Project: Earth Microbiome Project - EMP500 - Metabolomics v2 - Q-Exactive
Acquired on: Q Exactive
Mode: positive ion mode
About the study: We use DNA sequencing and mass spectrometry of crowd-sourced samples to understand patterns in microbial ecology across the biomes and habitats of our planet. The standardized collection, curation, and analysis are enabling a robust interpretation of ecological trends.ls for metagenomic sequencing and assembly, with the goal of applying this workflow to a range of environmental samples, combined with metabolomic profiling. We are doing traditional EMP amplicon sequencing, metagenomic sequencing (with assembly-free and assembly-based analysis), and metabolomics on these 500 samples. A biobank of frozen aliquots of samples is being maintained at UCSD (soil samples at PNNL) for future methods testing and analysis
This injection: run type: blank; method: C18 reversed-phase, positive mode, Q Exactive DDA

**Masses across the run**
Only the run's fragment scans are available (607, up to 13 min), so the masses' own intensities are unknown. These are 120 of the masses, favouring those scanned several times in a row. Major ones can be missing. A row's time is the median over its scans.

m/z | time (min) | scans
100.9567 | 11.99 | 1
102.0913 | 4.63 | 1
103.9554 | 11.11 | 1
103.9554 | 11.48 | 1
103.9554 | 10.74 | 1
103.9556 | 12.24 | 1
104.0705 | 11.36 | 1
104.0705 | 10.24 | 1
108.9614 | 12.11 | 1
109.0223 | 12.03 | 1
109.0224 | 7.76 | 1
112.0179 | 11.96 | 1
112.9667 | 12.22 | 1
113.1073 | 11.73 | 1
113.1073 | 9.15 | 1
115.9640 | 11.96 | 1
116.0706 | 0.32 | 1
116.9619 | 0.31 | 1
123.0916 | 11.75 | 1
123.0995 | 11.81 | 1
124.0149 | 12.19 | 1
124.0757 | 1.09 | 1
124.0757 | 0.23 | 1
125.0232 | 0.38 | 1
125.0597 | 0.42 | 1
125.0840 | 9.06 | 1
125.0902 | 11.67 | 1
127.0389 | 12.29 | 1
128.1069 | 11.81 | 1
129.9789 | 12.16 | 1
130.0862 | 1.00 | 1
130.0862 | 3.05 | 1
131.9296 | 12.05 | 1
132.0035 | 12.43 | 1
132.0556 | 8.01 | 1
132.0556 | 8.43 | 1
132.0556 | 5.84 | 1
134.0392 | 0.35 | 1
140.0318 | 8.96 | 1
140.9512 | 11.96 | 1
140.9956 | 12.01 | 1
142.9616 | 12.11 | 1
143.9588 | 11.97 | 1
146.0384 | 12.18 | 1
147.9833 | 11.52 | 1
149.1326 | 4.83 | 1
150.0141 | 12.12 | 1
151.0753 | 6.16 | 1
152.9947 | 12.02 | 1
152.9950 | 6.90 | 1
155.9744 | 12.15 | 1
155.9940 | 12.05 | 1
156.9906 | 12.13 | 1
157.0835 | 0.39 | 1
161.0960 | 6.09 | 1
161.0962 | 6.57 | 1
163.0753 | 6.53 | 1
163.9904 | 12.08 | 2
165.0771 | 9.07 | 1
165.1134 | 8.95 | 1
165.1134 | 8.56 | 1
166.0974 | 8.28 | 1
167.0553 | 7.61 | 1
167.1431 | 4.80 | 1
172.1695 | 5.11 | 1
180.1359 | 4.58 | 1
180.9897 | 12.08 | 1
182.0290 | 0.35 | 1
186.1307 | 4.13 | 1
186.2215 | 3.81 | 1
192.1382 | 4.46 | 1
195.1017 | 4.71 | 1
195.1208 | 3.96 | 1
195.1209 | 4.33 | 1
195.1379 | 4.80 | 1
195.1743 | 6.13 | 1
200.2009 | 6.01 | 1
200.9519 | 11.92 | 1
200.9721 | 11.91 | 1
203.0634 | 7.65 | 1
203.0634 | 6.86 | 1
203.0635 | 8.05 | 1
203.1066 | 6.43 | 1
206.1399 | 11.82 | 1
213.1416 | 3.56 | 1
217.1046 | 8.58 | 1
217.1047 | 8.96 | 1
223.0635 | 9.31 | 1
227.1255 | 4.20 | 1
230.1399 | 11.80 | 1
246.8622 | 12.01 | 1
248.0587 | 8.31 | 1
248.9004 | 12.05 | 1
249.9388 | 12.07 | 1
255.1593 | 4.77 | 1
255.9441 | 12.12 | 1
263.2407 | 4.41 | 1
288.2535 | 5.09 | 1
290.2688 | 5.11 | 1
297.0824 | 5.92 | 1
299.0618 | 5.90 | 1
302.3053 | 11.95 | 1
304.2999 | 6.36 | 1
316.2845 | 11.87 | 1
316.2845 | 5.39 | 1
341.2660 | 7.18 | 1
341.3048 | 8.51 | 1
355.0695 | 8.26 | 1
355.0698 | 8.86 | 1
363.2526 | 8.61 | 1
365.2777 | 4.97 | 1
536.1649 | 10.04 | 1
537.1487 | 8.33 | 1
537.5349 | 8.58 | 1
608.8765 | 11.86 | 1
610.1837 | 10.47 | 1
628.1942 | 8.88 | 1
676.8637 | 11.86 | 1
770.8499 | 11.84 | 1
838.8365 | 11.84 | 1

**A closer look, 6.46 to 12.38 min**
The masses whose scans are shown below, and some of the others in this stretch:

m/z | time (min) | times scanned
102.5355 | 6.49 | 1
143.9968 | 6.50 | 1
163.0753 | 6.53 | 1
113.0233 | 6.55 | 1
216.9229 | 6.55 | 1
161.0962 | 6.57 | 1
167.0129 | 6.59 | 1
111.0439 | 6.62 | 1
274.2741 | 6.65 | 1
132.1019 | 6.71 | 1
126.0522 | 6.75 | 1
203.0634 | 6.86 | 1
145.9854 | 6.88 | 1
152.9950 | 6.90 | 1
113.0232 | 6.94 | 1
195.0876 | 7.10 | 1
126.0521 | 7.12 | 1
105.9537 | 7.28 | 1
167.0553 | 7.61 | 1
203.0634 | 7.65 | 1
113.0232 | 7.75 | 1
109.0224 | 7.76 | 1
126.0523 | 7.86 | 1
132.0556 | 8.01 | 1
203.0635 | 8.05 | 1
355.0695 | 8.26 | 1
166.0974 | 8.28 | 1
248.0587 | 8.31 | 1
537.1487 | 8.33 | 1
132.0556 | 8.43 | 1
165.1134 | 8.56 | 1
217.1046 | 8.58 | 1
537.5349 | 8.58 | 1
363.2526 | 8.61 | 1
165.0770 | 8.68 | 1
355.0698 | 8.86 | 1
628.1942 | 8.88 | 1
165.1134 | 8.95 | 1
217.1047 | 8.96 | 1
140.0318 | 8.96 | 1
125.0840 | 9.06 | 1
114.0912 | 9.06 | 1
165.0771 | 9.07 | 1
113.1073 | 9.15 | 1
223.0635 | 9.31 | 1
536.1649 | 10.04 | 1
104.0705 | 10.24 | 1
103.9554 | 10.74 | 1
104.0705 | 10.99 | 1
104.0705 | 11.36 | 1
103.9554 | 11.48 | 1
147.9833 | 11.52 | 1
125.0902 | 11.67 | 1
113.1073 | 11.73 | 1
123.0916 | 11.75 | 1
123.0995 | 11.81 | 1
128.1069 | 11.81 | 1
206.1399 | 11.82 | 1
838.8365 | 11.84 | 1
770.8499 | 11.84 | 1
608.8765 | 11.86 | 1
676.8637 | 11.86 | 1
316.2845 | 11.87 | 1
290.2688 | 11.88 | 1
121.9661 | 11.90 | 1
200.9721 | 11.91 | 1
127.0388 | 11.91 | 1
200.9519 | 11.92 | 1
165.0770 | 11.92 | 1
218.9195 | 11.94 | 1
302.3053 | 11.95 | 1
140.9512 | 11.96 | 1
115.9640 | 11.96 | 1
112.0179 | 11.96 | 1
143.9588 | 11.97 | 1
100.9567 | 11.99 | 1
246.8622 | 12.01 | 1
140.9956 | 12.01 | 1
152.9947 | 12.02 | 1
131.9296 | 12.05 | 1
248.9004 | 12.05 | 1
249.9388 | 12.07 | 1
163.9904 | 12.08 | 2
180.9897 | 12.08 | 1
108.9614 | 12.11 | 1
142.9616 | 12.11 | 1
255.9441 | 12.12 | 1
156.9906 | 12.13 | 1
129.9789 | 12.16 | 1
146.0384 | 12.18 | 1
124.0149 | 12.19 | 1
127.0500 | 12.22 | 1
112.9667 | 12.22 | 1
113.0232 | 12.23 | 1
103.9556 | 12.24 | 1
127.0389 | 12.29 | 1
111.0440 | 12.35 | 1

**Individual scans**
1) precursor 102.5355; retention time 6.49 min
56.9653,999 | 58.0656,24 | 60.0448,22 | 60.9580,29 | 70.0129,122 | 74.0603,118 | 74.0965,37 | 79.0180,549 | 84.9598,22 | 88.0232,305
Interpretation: No annotation.

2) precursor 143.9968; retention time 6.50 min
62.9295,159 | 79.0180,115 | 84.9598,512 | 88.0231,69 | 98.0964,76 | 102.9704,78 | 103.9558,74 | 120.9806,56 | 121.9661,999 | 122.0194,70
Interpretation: Reads as inorganic or metal-containing ion.

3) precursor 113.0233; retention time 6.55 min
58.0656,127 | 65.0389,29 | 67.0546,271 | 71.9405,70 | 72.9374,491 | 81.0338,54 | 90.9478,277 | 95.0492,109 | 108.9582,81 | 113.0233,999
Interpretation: Tentative composition C5H5O3+.

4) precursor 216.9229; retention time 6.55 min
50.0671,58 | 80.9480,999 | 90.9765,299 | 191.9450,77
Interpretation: Reads as inorganic or metal-containing ion.

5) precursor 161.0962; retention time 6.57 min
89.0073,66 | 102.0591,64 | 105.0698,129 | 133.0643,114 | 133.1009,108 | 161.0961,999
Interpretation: Ion C11H13O+, likely [M+H]+ of C11H12O; structure open.
Candidates for C11H12O [M+H]+, with the chance of each: 3-(1-methylcyclopropyl)benzaldehyde, CC1(c2cccc(C=O)c2)CC1 16%; 7-methyl-2,3-dihydro-1H-indene-5-carbaldehyde, Cc1cc(C=O)cc2c1CCC2 6%; 4-[(E)-but-2-en-2-yl]benzaldehyde, CC=C(C)c1ccc(C=O)cc1 5%; not listed 73%
Peaks: 161.0961 precursor; 133.1009 C10H13+; 133.0643 C9H9O+; 105.0698 C8H9+

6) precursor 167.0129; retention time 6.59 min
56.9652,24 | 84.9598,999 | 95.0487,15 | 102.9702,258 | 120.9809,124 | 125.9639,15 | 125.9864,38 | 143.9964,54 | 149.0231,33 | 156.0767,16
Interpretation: Reads as inorganic or metal-containing ion.

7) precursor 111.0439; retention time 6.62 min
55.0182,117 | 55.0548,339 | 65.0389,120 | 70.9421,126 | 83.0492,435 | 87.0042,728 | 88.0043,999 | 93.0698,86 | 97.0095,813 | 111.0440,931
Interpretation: Ion C6H7O2+, likely [M+H]+ of C6H6O2; structure open.

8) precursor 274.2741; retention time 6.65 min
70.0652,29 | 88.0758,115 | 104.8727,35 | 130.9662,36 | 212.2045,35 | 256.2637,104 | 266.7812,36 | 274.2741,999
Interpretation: Tentatively Lauryldiethanolamine, CCCCCCCCCCCCN(CCO)CCO or a related isomer (C16H35NO2, [M+H]+).
Peaks: 274.2741 precursor; 256.2637 C16H34NO+; 88.0758 C4H10NO+; 70.0652 C4H8N+

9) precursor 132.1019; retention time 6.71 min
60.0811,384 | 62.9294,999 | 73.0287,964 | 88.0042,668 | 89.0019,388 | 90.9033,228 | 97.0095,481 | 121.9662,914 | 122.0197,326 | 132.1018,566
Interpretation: The ion is C6H14NO2+. Much of the strong signal is not assigned to this ion.

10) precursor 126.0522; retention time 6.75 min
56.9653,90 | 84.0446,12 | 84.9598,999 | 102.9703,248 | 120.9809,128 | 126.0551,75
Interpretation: Reads as inorganic or metal-containing ion.

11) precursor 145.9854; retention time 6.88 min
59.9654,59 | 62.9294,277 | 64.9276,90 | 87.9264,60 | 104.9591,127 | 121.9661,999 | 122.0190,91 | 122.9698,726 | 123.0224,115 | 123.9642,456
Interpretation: Reads as inorganic or metal-containing ion.

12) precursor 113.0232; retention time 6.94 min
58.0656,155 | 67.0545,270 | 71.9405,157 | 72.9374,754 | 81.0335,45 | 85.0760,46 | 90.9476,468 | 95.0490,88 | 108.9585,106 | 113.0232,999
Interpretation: Tentative composition C5H5O3+. Much of the strong signal is not assigned to this ion.

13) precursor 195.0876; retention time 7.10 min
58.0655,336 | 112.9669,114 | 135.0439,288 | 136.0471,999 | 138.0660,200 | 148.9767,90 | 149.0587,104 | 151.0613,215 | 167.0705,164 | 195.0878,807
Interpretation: Tentative composition C8H11N4O2+.

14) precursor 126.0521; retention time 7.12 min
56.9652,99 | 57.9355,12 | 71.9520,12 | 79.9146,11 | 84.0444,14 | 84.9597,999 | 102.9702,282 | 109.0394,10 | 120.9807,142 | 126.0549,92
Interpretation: Reads as inorganic or metal-containing ion.

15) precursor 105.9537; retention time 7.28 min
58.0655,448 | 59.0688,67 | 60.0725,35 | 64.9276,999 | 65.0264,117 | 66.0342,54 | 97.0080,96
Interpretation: Not annotated.

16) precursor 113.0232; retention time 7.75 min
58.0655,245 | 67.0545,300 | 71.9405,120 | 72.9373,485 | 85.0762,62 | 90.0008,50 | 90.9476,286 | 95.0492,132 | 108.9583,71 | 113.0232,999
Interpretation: Tentative composition C5H5O3+.

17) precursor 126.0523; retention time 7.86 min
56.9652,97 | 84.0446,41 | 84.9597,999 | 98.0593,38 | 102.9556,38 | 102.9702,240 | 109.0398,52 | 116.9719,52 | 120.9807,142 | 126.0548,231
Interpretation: Reads as inorganic or metal-containing ion.

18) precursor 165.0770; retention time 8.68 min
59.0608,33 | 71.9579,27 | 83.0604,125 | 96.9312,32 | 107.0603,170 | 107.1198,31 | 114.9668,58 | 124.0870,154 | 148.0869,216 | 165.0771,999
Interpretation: Tentative composition C7H9N4O+.

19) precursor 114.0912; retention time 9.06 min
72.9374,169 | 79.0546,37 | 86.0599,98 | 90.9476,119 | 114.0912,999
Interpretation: Ion C6H12NO+, likely [M+H]+ of C6H11NO; structure open.

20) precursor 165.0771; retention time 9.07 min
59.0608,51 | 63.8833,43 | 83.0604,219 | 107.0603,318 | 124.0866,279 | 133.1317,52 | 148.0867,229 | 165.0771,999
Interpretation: Tentative composition C7H9N4O+.

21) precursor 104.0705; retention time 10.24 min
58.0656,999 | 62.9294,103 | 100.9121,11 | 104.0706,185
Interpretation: Ion C4H10NO2+, likely [M+H]+ of C4H9NO2; structure open.
Peaks: 104.0706 precursor; 58.0656 C3H8N+

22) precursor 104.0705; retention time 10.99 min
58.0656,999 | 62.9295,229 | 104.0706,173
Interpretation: Ion C4H10NO2+, likely [M+H]+ of C4H9NO2; structure open.
Candidates for C4H9NO2 [M+H]+, with the chance of each: 2-aminobutyric acid, CCC(N)C(=O)O 12%; N-Ethylglycine, CCNCC(=O)O 4%; Dimethylglycine, CN(C)CC(=O)O 4%; not listed 80%
Peaks: 104.0706 precursor; 58.0656 C3H8N+

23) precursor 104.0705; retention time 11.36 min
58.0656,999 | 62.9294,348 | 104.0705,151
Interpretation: Ion C4H10NO2+, likely [M+H]+ of C4H9NO2; structure open.
Candidates for C4H9NO2 [M+H]+, with the chance of each: 2-aminobutyric acid, CCC(N)C(=O)O 12%; N-Ethylglycine, CCNCC(=O)O 4%; Dimethylglycine, CN(C)CC(=O)O 4%; not listed 80%
Peaks: 104.0705 precursor; 58.0656 C3H8N+

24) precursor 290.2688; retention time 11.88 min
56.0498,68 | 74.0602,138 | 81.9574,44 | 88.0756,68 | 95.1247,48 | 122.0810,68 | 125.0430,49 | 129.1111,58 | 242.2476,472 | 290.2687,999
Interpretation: Tentatively N,N-bis(2-hydroxyethyl)dodecan-1-amine oxide, CCCCCCCCCCCC[N+]([O-])(CCO)CCO or a related isomer (C16H35NO3, [M+H]+). Likely class: Organonitrogen compounds.
Peaks: 290.2687 precursor; 242.2476 C15H32NO+; 122.0810 C4H12NO3+; 88.0756 C4H10NO+; 74.0602 C3H8NO+; 56.0498 C3H6N+

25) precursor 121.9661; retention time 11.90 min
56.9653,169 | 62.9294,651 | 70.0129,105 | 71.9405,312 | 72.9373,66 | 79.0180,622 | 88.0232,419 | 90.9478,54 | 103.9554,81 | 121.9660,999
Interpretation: Reads as inorganic or metal-containing ion. A better scan would help confirm this.

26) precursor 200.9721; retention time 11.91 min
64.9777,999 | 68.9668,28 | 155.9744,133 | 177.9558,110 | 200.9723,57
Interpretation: Reads as inorganic or metal-containing ion. A better scan would help confirm this.

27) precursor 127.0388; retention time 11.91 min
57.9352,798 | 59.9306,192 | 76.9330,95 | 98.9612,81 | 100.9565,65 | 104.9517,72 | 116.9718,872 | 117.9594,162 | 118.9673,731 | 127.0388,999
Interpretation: Reads as inorganic or metal-containing ion.

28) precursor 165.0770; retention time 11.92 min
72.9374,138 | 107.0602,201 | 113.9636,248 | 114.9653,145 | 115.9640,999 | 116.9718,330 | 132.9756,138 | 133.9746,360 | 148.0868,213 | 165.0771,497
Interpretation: Small ions: 107.0602 C6H7N2+.

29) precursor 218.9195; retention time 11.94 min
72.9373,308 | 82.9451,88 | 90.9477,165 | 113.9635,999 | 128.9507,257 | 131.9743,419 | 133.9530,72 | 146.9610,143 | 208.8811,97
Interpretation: Reads as inorganic or metal-containing ion.

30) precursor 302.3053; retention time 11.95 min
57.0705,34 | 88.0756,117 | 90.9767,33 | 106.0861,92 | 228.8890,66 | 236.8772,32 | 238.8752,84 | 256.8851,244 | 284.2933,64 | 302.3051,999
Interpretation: The ion is C18H40NO2+.

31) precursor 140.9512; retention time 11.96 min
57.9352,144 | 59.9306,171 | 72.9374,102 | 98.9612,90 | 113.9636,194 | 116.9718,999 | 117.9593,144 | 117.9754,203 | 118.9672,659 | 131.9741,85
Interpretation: Reads as inorganic or metal-containing ion.

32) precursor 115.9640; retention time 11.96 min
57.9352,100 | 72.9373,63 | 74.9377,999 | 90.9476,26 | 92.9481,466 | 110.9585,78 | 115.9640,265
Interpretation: Reads as inorganic or metal-containing ion.

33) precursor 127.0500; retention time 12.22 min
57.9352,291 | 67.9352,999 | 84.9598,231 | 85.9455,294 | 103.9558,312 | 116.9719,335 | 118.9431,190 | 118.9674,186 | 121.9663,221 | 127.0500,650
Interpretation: Tentative composition C5H7N2O2+.

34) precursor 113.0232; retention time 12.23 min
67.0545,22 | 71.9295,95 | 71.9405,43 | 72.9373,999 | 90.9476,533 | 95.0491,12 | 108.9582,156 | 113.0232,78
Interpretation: Tentative composition C5H5O3+. Much of the strong signal is not assigned to this ion.

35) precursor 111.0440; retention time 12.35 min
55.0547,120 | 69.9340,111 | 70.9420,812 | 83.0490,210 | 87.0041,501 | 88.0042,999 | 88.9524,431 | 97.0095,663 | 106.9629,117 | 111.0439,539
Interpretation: Tentative composition C6H7O2+. Much of the strong signal is not assigned to this ion.

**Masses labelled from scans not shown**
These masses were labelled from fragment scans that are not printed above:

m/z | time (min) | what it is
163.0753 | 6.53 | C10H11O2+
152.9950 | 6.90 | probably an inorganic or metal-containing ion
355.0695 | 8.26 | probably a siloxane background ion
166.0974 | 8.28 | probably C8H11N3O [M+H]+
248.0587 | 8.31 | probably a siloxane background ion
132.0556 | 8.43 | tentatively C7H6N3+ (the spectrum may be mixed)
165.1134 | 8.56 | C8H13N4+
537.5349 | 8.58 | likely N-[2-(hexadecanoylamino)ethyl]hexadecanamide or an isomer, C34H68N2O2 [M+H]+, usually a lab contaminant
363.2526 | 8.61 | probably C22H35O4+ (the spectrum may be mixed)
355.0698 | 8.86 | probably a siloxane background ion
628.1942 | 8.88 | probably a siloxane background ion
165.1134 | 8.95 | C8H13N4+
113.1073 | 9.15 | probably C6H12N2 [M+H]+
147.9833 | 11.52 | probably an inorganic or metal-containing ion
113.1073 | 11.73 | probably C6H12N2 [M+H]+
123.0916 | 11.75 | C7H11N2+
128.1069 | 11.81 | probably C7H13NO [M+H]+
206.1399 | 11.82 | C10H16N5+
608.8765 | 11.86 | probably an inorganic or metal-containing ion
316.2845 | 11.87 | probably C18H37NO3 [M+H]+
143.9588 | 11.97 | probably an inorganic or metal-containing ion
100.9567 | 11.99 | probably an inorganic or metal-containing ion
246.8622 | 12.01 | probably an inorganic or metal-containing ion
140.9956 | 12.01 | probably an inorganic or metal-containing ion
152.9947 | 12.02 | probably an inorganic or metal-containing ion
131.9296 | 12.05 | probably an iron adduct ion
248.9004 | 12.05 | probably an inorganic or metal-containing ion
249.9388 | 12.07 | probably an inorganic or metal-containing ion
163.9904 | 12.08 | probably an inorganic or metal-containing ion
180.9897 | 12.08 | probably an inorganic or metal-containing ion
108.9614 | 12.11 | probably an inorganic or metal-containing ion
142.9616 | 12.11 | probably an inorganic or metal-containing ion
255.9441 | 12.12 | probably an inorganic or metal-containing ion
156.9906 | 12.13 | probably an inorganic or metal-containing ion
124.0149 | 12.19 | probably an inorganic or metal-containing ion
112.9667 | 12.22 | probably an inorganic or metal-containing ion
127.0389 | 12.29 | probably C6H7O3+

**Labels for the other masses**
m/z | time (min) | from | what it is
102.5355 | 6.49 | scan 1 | unknown
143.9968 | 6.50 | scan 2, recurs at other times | probably an inorganic or metal-containing ion (perhaps background, or a peak's tail)
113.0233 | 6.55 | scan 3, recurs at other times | tentatively C5H5O3+ (perhaps background, or a peak's tail)
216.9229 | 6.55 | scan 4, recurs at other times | probably an inorganic or metal-containing ion (perhaps background, or a peak's tail)
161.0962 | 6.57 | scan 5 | probably C11H12O [M+H]+
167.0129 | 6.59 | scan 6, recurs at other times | probably an inorganic or metal-containing ion (perhaps background, or a peak's tail)
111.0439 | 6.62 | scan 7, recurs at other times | probably C6H6O2 [M+H]+ (perhaps background, or a peak's tail)
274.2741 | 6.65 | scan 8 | tentatively Lauryldiethanolamine or an isomer, C16H35NO2 [M+H]+, usually a lab contaminant
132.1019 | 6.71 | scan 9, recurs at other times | probably C6H14NO2+ (the spectrum may be mixed) (perhaps background, or a peak's tail)
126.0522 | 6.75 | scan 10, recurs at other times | probably an inorganic or metal-containing ion (perhaps background, or a peak's tail)
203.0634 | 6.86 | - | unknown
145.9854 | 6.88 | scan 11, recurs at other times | probably an inorganic or metal-containing ion (perhaps background, or a peak's tail)
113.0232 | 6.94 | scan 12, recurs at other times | tentatively C5H5O3+ (the spectrum may be mixed) (perhaps background, or a peak's tail)
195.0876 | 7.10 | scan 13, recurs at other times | tentatively C8H11N4O2+ (perhaps background, or a peak's tail)
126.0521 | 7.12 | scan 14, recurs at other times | probably an inorganic or metal-containing ion (perhaps background, or a peak's tail)
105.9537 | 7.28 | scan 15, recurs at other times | unknown (perhaps background, or a peak's tail)
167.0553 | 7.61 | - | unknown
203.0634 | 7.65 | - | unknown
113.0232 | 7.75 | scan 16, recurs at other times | tentatively C5H5O3+ (perhaps background, or a peak's tail)
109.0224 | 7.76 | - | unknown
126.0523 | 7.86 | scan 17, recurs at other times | probably an inorganic or metal-containing ion (perhaps background, or a peak's tail)
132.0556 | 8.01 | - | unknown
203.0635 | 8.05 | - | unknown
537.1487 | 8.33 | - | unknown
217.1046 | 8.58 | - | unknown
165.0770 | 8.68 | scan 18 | tentatively C7H9N4O+
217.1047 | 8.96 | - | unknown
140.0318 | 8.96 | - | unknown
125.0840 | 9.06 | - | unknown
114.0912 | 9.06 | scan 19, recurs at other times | probably C6H11NO [M+H]+ (perhaps background, or a peak's tail)
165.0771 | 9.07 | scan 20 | tentatively C7H9N4O+
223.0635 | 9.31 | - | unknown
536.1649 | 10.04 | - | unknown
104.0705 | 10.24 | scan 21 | probably C4H9NO2 [M+H]+
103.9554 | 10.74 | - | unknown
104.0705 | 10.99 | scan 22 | probably C4H9NO2 [M+H]+
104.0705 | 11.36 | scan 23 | probably C4H9NO2 [M+H]+
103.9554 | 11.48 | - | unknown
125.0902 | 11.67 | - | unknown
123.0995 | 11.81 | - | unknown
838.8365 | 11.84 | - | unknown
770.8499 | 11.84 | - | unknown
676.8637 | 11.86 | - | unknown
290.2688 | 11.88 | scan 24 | tentatively N,N-bis(2-hydroxyethyl)dodecan-1-amine oxide or an isomer, C16H35NO3 [M+H]+, usually a lab contaminant
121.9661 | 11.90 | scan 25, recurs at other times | probably an inorganic or metal-containing ion (perhaps background, or a peak's tail)
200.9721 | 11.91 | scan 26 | probably an inorganic or metal-containing ion
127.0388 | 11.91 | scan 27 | probably an inorganic or metal-containing ion
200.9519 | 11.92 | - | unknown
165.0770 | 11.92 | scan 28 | unknown
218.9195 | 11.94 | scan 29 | probably an inorganic or metal-containing ion
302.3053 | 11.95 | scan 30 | probably C18H40NO2+
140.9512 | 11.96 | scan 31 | probably an inorganic or metal-containing ion
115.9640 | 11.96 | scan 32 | probably an inorganic or metal-containing ion
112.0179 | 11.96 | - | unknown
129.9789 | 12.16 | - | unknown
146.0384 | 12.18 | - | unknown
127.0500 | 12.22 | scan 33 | tentatively C5H7N2O2+
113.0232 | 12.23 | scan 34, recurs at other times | tentatively C5H5O3+ (the spectrum may be mixed) (perhaps background, or a peak's tail)
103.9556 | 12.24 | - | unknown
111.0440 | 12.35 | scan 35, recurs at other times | tentatively C6H7O2+ (the spectrum may be mixed) (perhaps background, or a peak's tail)